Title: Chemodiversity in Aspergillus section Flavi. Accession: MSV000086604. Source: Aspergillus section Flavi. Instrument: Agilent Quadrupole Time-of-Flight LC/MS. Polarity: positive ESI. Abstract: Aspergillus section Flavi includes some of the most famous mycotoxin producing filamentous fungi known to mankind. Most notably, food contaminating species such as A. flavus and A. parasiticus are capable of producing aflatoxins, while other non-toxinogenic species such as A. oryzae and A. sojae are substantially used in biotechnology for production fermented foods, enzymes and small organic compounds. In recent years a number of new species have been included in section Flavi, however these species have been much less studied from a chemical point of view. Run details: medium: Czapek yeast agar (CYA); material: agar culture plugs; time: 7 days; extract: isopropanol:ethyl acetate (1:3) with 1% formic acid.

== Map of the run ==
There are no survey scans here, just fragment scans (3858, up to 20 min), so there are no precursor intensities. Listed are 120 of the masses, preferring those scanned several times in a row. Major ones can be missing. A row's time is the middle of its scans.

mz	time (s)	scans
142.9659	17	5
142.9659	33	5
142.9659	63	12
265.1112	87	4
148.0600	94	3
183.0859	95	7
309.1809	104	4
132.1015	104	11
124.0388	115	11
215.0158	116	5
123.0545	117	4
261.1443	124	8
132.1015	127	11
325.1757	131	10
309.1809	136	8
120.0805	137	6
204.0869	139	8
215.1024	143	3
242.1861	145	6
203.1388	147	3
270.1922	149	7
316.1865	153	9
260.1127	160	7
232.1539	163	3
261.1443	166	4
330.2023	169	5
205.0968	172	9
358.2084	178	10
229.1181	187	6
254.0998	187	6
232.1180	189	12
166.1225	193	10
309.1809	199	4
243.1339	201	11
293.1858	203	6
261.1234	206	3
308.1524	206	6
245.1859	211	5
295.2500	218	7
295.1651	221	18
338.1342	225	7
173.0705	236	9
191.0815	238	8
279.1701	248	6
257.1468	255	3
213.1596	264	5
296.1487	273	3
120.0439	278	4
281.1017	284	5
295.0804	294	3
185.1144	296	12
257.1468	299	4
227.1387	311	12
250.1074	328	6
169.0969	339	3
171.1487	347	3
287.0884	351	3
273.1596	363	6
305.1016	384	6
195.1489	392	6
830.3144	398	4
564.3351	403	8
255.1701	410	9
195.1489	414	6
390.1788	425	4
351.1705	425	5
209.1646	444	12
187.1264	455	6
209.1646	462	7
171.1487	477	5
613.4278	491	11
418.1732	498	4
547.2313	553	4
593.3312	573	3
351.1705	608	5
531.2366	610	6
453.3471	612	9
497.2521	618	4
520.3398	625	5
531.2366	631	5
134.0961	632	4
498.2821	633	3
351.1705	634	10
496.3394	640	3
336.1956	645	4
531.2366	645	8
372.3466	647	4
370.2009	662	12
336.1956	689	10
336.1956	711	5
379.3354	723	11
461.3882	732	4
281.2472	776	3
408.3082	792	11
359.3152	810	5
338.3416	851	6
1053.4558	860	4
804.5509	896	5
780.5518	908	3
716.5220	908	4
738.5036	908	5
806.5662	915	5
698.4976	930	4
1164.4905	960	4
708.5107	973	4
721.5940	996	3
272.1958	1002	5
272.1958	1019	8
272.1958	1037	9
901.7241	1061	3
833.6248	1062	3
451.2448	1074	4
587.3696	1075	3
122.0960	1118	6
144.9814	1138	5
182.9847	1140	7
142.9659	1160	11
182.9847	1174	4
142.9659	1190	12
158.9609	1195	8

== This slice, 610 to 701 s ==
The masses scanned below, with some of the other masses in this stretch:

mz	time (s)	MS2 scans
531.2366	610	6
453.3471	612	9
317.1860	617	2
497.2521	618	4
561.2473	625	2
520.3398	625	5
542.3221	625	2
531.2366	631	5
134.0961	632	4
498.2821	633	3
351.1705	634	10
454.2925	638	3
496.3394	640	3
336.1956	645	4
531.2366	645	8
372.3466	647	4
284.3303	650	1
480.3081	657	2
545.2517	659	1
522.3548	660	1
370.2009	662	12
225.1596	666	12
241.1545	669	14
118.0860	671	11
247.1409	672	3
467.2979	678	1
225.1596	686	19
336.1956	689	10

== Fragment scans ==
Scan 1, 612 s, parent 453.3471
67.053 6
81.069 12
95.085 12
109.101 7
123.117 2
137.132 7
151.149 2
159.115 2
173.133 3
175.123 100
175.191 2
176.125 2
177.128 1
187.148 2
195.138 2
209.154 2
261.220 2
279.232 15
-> Best ion formula, uncertain: C29H45N2O2+. Confidence 0.82.
Peaks: 67.053 C5H7+; 81.069 C6H9+; 95.085 C7H11+; 109.101 C8H13+; 137.132 C10H17+; 175.123 C11H15N2+; 279.232 C18H31O2+

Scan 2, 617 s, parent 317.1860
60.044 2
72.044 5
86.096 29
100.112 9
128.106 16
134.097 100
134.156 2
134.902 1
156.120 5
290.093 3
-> Best ion formula, uncertain: C18H25N2O3+. Confidence 0.89. Likely class: Carboxylic acids and derivatives.
Peaks: 72.044 C3H6NO+; 86.096 C5H12N+; 100.112 C6H14N+; 128.106 C7H14NO+; 134.097 C9H12N+
Candidates for C18H26N2O4 [M+H-H2O]+, with the chance of each: Simplicilliumtide H, CCC(C)C(NC(C)=O)C(=O)N(C)C(Cc1ccccc1)C(=O)O 0.34; CC(=O)NC(CC(C)C)C(=O)N(C)C(Cc1ccccc1)C(=O)O (in silico) 0.06; none of these 0.60

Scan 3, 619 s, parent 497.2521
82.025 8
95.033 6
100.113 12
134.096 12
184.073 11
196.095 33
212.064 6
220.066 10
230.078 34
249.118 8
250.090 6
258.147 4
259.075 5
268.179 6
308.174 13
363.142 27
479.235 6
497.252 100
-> Small ions: 134.096 C9H12N+, 100.113 C6H14N+. No confident formula. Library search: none.

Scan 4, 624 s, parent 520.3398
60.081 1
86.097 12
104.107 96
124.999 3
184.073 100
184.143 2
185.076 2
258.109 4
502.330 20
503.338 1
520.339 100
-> Fragments are those of a lysophosphatidylcholine. Mass fits LPC 18:2, C26H50NO7P, as [M+H]+. Double-bond position and branching are not determined.
Peaks: 86.097 C5H12N+; 104.107 C5H14NO+; 184.073 C5H15NO4P+; 258.109 C8H21NO6P+; 502.330 C26H49NO6P+ (H2O lost); 520.339 C26H51NO7P+ precursor

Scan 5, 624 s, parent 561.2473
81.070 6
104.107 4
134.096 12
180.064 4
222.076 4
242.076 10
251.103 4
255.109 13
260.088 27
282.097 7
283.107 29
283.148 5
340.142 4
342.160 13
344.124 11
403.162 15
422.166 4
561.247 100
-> Best ion formula, uncertain: C32H34N4NaO4+. Confidence 0.57.
Peaks: 81.070 C6H9+; 104.107 C5H14NO+; 134.096 C9H12N+; 222.076 C11H12NO4+; 242.076 C10H11N4NaO2+•; 260.088 C12H15NNaO4+; 282.097 C14H15N2NaO3+•; 283.148 C22H19+; 342.160 C22H20N3O+; 344.124 C20H19NNaO3+; 422.166 C30H20N3+; 561.247 C32H34N4NaO4+ precursor

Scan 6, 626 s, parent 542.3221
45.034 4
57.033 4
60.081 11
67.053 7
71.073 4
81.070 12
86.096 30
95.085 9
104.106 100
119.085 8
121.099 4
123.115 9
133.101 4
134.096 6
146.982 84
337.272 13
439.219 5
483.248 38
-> Appears at about the same time as scan 4, and together they fit one molecule, C26H50NO7P, as [M+H]+ there and [M+Na]+ here. The ion is then C26H50NNaO7P+.
Peaks: 57.033 C3H5O+; 60.081 C3H10N+; 81.070 C6H9+; 86.096 C5H12N+; 95.085 C7H11+; 104.106 C5H14NO+; 119.085 C9H11+; 134.096 C9H12N+; 146.982 C2H5NaO4P+; 439.219 C21H37NaO6P+; 483.248 C23H41NaO7P+ (C3H9N lost)

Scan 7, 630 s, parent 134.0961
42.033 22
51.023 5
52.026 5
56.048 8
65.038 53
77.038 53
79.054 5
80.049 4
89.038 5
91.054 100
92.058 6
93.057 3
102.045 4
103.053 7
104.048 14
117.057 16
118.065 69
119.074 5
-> Ion formula C9H12N+; adduct and structure open. Confidence 1.00.
Peaks: 42.033 C2H4N+ (C7H8 lost); 51.023 C4H3+ (C5H9N lost); 56.048 C3H6N+ (C6H6 lost); 65.038 C5H5+ (C4H7N lost); 77.038 C6H5+ (C3H7N lost); 79.054 C6H7+ (C3H5N lost); 80.049 C5H6N+ (C4H6 lost); 89.038 C7H5+ (C2H7N lost); 91.054 C7H7+ (C2H5N lost); 103.053 C8H7+ (CH5N lost); 104.048 C7H6N+ (C2H6 lost); 118.065 C8H8N+ (CH4 lost)

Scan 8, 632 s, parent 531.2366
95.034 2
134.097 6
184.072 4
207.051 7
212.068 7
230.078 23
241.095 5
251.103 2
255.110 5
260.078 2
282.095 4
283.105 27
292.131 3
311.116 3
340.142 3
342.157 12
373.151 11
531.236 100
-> Likely Miyakamide A1, CC(=O)NC(Cc1ccccc1)C(=O)N(C)C(Cc1ccccc1)C(=O)NC=Cc1c[nH]c2ccccc12 or a close isomer (C31H32N4O3, [M+Na]+). Confidence 0.74.
Peaks: 134.097 C9H12N+; 207.051 C8H7N4O3+; 212.068 C11H11NNaO2+; 230.078 C11H13NNaO3+; 241.095 C12H14N2NaO2+; 251.103 C15H16NaO2+; 255.110 C13H16N2NaO2+; 260.078 C14H11N3NaO+; 282.095 C14H15N2NaO3+•; 283.105 C14H16N2NaO3+; 373.151 C21H22N2NaO3+; 531.236 C31H32N4NaO3+ precursor

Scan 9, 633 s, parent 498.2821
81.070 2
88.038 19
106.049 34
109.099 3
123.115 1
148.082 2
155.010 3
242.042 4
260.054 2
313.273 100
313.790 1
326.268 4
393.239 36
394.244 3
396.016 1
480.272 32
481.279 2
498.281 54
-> Tentatively the lipid LPS 16:0 (C22H44NO9P, [M+H]+). Confidence 0.62.
Peaks: 88.038 C3H6NO2+; 106.049 C3H8NO3+; 242.042 C6H13NO7P+; 313.273 C19H37O3+; 393.239 C19H38O6P+; 480.272 C22H43NO8P+ (H2O lost); 498.281 C22H45NO9P+ precursor

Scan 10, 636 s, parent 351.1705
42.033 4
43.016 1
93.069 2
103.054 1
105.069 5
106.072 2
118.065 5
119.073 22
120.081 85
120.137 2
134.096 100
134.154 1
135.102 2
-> Ranked ion formulas (unconfirmed): C21H23N2O3+ 0.65. The first would be C21H22N2O3 as [M+H]+. Under C21H23N2O3+: peaks explained: 134.096 C9H12N+, 120.081 C8H10N+, 118.065 C8H8N+, 105.069 C8H9+. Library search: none.

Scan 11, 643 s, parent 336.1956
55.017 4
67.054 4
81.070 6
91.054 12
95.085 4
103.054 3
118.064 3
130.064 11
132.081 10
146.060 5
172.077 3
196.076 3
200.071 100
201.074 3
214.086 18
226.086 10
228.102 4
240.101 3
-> Tentatively CC=CC1Oc2c(-c3ccccc3)c[nH]c(=O)c2C2C(C)CCCC12 or a related isomer (C22H25NO2, [M+H]+). Confidence 0.51.
Peaks: 81.070 C6H9+; 91.054 C7H7+; 95.085 C7H11+; 130.064 C9H8N+; 132.081 C9H10N+; 146.060 C9H8NO+; 200.071 C12H10NO2+; 214.086 C13H12NO2+; 226.086 C14H12NO2+; 228.102 C14H14NO2+
Candidates for C22H25NO2 [M+H]+, with the chance of each: CC=CC1Oc2c(-c3ccccc3)c[nH]c(=O)c2C2C(C)CCCC12 0.24; CC1CCCC2C=CC(C)C3(C(=O)NC=C(c4ccccc4)C3=O)C12 0.13; CC=CC1Oc2c(-c3ccccc3)c[nH]c(=O)c2C2CC(C)CCC12 0.03; C=C1CC(C)CC2(C)C(C)Oc3c(-c4ccccc4)c[nH]c(=O)c3C12 (in silico) 0.03; none of these 0.57

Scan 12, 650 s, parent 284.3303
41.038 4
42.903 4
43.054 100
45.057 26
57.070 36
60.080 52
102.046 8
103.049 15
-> Tentatively cetrimonium, CCCCCCCCCCCCCCCC[N+](C)(C)C or a related isomer (C19H42N, [M]+). Confidence 0.57.
Peaks: 41.038 C3H5+; 43.054 C3H7+; 57.070 C4H9+; 60.080 C3H10N+

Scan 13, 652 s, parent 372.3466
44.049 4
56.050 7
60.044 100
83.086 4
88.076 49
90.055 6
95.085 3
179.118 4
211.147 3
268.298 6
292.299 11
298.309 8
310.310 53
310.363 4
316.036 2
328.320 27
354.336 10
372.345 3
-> Best ion formula, uncertain: C22H46NO3+. Confidence 0.75.
Peaks: 44.049 C2H6N+; 56.050 C3H6N+; 60.044 C2H6NO+; 88.076 C4H10NO+; 90.055 C3H8NO2+; 268.298 C18H38N+; 292.299 C20H38N+; 298.309 C19H40NO+ (C3H6O2 lost); 310.310 C20H40NO+ (C2H6O2 lost); 328.320 C20H42NO2+ (C2H4O lost); 354.336 C22H44NO2+ (H2O lost); 372.345 C22H46NO3+ precursor

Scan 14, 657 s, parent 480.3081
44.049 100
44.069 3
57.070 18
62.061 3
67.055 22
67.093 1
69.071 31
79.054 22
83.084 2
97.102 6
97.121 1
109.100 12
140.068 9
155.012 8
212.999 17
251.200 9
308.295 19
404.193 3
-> Probably LPE 18:1, C23H46NO7P, as [M+H]+. Confidence 0.72.
Peaks: 44.049 C2H6N+; 57.070 C4H9+; 79.054 C6H7+; 97.102 C7H13+; 109.100 C8H13+; 251.200 C16H27O2+; 308.295 C20H38NO+

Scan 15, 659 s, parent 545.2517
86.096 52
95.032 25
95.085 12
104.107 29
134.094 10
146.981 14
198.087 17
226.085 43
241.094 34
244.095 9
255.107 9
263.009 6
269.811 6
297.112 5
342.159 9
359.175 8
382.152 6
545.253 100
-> Small ions: 104.107 C5H14NO+, 95.085 C7H11+, 86.096 C5H12N+. Often a marker: 104.107 (choline), 86.096 (leucine or isoleucine immonium); isomers are possible. No confident formula. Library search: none.

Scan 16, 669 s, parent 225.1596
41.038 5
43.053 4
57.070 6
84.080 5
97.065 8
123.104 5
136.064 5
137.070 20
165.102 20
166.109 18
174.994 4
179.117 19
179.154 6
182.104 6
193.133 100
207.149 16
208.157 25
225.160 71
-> Ion formula C12H21N2O2+; adduct and structure open. Confidence 1.00. Likely class: Diazines.
Peaks: 41.038 C3H5+; 43.053 C3H7+; 57.070 C4H9+; 84.080 C5H10N+; 97.065 C6H9O+; 137.070 C7H9N2O+ (C5H12O lost); 165.102 C9H13N2O+ (C3H8O lost); 166.109 C9H14N2O+•; 179.117 C10H15N2O+ (C2H6O lost); 179.154 C11H19N2+ (CH2O2 lost); 193.133 C11H17N2O+ (CH4O lost); 207.149 C12H19N2O+ (H2O lost); 208.157 C12H20N2O+•; 225.160 C12H21N2O2+ precursor

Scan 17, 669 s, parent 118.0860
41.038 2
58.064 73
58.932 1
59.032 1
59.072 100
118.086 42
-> Ion formula C5H12NO2+; adduct and structure open. Confidence 1.00.
Peaks: 58.064 C3H8N+ (C2H4O2 lost); 118.086 C5H12NO2+ precursor

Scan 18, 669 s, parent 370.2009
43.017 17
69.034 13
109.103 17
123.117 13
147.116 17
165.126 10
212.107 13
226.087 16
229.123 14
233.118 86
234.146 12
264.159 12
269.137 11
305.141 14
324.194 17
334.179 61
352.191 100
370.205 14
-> Ion formula C22H28NO4+; adduct and structure open. Confidence 1.00.
Peaks: 43.017 C2H3O+; 69.034 C4H5O+; 123.117 C9H15+; 147.116 C11H15+; 212.107 C14H14NO+; 226.087 C14H12NO2+; 229.123 C15H17O2+; 233.118 C14H17O3+; 264.159 C15H22NO3+; 305.141 C20H19NO2+•; 324.194 C21H26NO2+ (CH2O2 lost); 334.179 C22H24NO2+ (2 H2O lost); 352.191 C22H26NO3+ (H2O lost)

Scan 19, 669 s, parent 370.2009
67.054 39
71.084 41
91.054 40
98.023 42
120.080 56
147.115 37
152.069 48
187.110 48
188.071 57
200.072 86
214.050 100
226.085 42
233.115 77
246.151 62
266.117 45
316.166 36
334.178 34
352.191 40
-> Ion formula C22H28NO4+; adduct and structure open. Confidence 0.95.
Peaks: 67.054 C5H7+; 91.054 C7H7+; 98.023 C4H4NO2+; 120.080 C8H10N+; 152.069 C8H10NO2+; 187.110 C13H15O+; 188.071 C11H10NO2+; 214.050 C12H8NO3+; 226.085 C14H12NO2+; 266.117 C17H16NO2+; 316.166 C19H24O4+•; 334.178 C22H24NO2+ (2 H2O lost); 352.191 C22H26NO3+ (H2O lost)

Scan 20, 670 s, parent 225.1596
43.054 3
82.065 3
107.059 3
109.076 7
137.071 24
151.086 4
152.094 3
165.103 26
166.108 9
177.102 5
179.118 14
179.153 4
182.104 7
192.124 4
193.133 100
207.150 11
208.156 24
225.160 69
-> Ion formula C12H21N2O2+; adduct and structure open. Confidence 1.00. Likely class: Diazines.
Peaks: 109.076 C6H9N2+; 137.071 C7H9N2O+ (C5H12O lost); 165.103 C9H13N2O+ (C3H8O lost); 177.102 C10H13N2O+; 179.118 C10H15N2O+ (C2H6O lost); 193.133 C11H17N2O+ (CH4O lost); 207.150 C12H19N2O+ (H2O lost); 208.156 C12H20N2O+•; 225.160 C12H21N2O2+ precursor

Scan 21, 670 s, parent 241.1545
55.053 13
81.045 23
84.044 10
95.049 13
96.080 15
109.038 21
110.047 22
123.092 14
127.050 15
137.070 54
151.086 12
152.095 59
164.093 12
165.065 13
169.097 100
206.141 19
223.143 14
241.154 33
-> Ion C12H21N2O3+, likely [M+H]+ of C12H20N2O3; structure open. Confidence 0.95. Likely class: Diazines.
Peaks: 55.053 C4H7+; 81.045 C4H5N2+; 84.044 C4H6NO+; 95.049 C6H7O+; 96.080 C6H10N+; 109.038 C5H5N2O+; 110.047 C5H6N2O+•; 123.092 C7H11N2+; 127.050 C5H7N2O2+; 137.070 C7H9N2O+; 151.086 C8H11N2O+ (C4H10O2 lost); 152.095 C8H12N2O+•; 164.093 C9H12N2O+•; 169.097 C8H13N2O2+ (C4H8O lost); 206.141 C12H18N2O+•; 223.143 C12H19N2O2+ (H2O lost); 241.154 C12H21N2O3+ precursor
Candidates for C12H20N2O3 [M+H]+, with the chance of each: Neohydroxyaspergillic Acid, CC(C)Cc1ncc(C(O)C(C)C)n(O)c1=O 0.19; CCC(C)(O)c1cnc(CC(C)C)c(=O)n1O 0.16; none of these 0.65

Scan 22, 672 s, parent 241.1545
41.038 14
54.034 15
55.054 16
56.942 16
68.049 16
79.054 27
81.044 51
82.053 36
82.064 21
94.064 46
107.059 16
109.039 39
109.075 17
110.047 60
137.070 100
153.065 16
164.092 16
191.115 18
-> Ion C12H21N2O3+, likely [M+H]+ of C12H20N2O3; structure open. Confidence 0.91. Likely class: Diazines.
Peaks: 41.038 C3H5+; 54.034 C3H4N+; 55.054 C4H7+; 68.049 C4H6N+; 79.054 C6H7+; 81.044 C4H5N2+; 107.059 C6H7N2+; 109.039 C5H5N2O+; 109.075 C6H9N2+; 110.047 C5H6N2O+•; 137.070 C7H9N2O+; 153.065 C7H9N2O2+ (C5H12O lost)
Candidates for C12H20N2O3 [M+H]+, with the chance of each: CCC(C)(O)c1cnc(CC(C)C)c(=O)n1O 0.23; Neohydroxyaspergillic Acid, CC(C)Cc1ncc(C(O)C(C)C)n(O)c1=O 0.19; none of these 0.58

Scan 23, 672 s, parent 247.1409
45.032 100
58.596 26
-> Ion formula C12H20N2NaO2+; adduct and structure open. Another ion of the same compound would help confirm this. Some main peaks are unassigned, so the spectrum may be mixed.

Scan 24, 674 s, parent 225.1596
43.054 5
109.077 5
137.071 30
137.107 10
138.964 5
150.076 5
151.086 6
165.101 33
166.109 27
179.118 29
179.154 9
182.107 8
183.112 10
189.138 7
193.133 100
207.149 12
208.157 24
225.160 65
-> Ion formula C12H21N2O2+; adduct and structure open. Confidence 1.00. Likely class: Diazines.
Peaks: 43.054 C3H7+; 109.077 C6H9N2+; 137.071 C7H9N2O+ (C5H12O lost); 137.107 C8H13N2+ (C4H8O2 lost); 151.086 C8H11N2O+ (C4H10O lost); 165.101 C9H13N2O+ (C3H8O lost); 166.109 C9H14N2O+•; 179.118 C10H15N2O+ (C2H6O lost); 179.154 C11H19N2+ (CH2O2 lost); 183.112 C9H15N2O2+ (C3H6 lost); 189.138 C12H17N2+ (2 H2O lost); 193.133 C11H17N2O+ (CH4O lost); 207.149 C12H19N2O+ (H2O lost); 208.157 C12H20N2O+•; 225.160 C12H21N2O2+ precursor

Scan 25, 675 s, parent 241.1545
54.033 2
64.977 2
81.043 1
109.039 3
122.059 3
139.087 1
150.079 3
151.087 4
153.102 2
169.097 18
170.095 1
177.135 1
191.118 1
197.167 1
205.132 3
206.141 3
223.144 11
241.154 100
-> Ion C12H21N2O3+, likely [M+H]+ of C12H20N2O3; structure open. Confidence 0.93.
Peaks: 54.033 C3H4N+; 109.039 C5H5N2O+; 122.059 C7H8NO+; 139.087 C7H11N2O+; 150.079 C8H10N2O+•; 153.102 C8H13N2O+ (C4H8O2 lost); 169.097 C8H13N2O2+ (C4H8O lost); 170.095 C12H12N+; 191.118 C11H15N2O+; 205.132 C12H17N2O+ (2 H2O lost); 206.141 C12H18N2O+•; 223.144 C12H19N2O2+ (H2O lost); 241.154 C12H21N2O3+ precursor
Candidates for C12H20N2O3 [M+H]+, with the chance of each: CC(C)Cc1ncc(C(O)C(C)C)[n+]([O-])c1O 0.29; CCC(C)(O)c1cnc(CC(C)C)c(=O)n1O 0.14; none of these 0.57

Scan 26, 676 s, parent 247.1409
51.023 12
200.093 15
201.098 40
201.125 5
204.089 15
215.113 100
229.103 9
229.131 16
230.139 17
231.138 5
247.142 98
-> Ion formula C12H20N2NaO2+; adduct and structure open. Another ion of the same compound would help confirm this.

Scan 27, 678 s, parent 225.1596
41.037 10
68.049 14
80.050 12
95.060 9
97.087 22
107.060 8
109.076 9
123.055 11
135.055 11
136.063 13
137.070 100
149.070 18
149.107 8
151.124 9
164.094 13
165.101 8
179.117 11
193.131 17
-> Ion C12H21N2O2+, likely [M+H]+ of C12H20N2O2; structure open. Confidence 0.82.
Peaks: 68.049 C4H6N+; 80.050 C5H6N+; 95.060 C5H7N2+; 107.060 C6H7N2+; 109.076 C6H9N2+; 123.055 C6H7N2O+; 136.063 C7H8N2O+•; 137.070 C7H9N2O+ (C5H12O lost); 149.107 C9H13N2+ (C3H8O2 lost); 164.094 C9H12N2O+•; 165.101 C9H13N2O+ (C3H8O lost); 179.117 C10H15N2O+ (C2H6O lost)
Candidates for C12H20N2O2 [M+H]+, with the chance of each: Aspergillic acid, CCC(C)c1cnc(CC(C)C)c(=O)n1O 0.50; 3,6-di(butan-2-yl)-1-hydroxypyrazin-2-one, CCC(C)c1ncc(C(C)CC)n(O)c1=O 0.09; none of these 0.41

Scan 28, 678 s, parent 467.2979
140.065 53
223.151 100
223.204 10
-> Best ion formula, uncertain: C24H44NaO7+. Another ion of the same compound would help confirm this. Some main peaks are unassigned, so the spectrum may be mixed.

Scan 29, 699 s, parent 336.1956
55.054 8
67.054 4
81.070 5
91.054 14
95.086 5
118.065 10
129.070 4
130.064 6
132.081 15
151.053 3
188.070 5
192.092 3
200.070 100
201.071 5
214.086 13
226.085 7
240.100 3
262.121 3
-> Tentatively CC=CC1Oc2c(-c3ccccc3)c[nH]c(=O)c2C2C(C)CCCC12 or a related isomer (C22H25NO2, [M+H]+). Confidence 0.51.
Peaks: 55.054 C4H7+; 67.054 C5H7+; 81.070 C6H9+; 91.054 C7H7+; 95.086 C7H11+; 118.065 C8H8N+; 130.064 C9H8N+; 132.081 C9H10N+; 188.070 C11H10NO2+; 200.070 C12H10NO2+; 214.086 C13H12NO2+; 226.085 C14H12NO2+
Candidates for C22H25NO2 [M+H]+, with the chance of each: CC=CC1Oc2c(-c3ccccc3)c[nH]c(=O)c2C2C(C)CCCC12 0.34; CC1CCCC2C=CC(C)C3(C(=O)NC=C(c4ccccc4)C3=O)C12 0.13; CC=CC1Oc2c(-c3ccccc3)c[nH]c(=O)c2C2CC(C)CCC12 0.03; C=C1CC(C)CC2(C)C(C)Oc3c(-c4ccccc4)c[nH]c(=O)c3C12 (in silico) 0.03; none of these 0.47

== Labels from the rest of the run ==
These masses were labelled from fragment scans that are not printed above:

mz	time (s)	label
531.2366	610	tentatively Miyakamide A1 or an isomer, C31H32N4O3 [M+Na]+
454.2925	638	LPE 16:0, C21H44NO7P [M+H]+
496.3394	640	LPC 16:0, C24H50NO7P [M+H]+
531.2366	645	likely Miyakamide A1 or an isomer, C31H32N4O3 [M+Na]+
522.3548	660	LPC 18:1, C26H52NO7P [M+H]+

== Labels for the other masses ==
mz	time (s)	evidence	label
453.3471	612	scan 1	tentatively C29H45N2O2+
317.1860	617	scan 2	tentatively C18H25N2O3+
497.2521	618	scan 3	unlabelled
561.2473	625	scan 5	tentatively C32H34N4NaO4+
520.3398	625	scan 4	LPC 18:2, C26H50NO7P [M+H]+
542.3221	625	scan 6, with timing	probably [M+Na]+ of the molecule that gives 520.3398 (LPC 18:2)
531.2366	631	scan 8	likely Miyakamide A1 or an isomer, C31H32N4O3 [M+Na]+
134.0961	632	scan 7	C9H12N+
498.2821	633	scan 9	tentatively LPS 16:0, C22H44NO9P [M+H]+
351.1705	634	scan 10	unlabelled
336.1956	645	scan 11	tentatively CC=CC1Oc2c(-c3ccccc3)c[nH]c(=O)c2C2C(C)CCCC12 or an isomer, C22H25NO2 [M+H]+
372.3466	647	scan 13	tentatively C22H46NO3+
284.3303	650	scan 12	tentatively cetrimonium or an isomer, C19H42N [M]+, usually a lab contaminant
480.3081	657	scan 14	likely LPE 18:1, C23H46NO7P [M+H]+
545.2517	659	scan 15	unlabelled
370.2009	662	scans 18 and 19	C22H28NO4+
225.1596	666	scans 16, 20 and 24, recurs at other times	C12H21N2O2+ (perhaps background, or a peak's tail)
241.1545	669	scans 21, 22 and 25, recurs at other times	probably C12H20N2O3 [M+H]+ (perhaps background, or a peak's tail)
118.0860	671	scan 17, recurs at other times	C5H12NO2+ (perhaps background, or a peak's tail)
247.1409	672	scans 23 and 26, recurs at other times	probably C12H20N2NaO2+ (the spectrum may be mixed) (perhaps background, or a peak's tail)
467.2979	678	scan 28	tentatively C24H44NaO7+ (the spectrum may be mixed)
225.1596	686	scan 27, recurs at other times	probably C12H20N2O2 [M+H]+ (perhaps background, or a peak's tail)
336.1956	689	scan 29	tentatively CC=CC1Oc2c(-c3ccccc3)c[nH]c(=O)c2C2C(C)CCCC12 or an isomer, C22H25NO2 [M+H]+

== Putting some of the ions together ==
- At 625 s, 2 masses probably come from one molecule, LPC 18:2 (C26H50NO7P): 520.3398 [M+H]+ and 542.3221 [M+Na]+.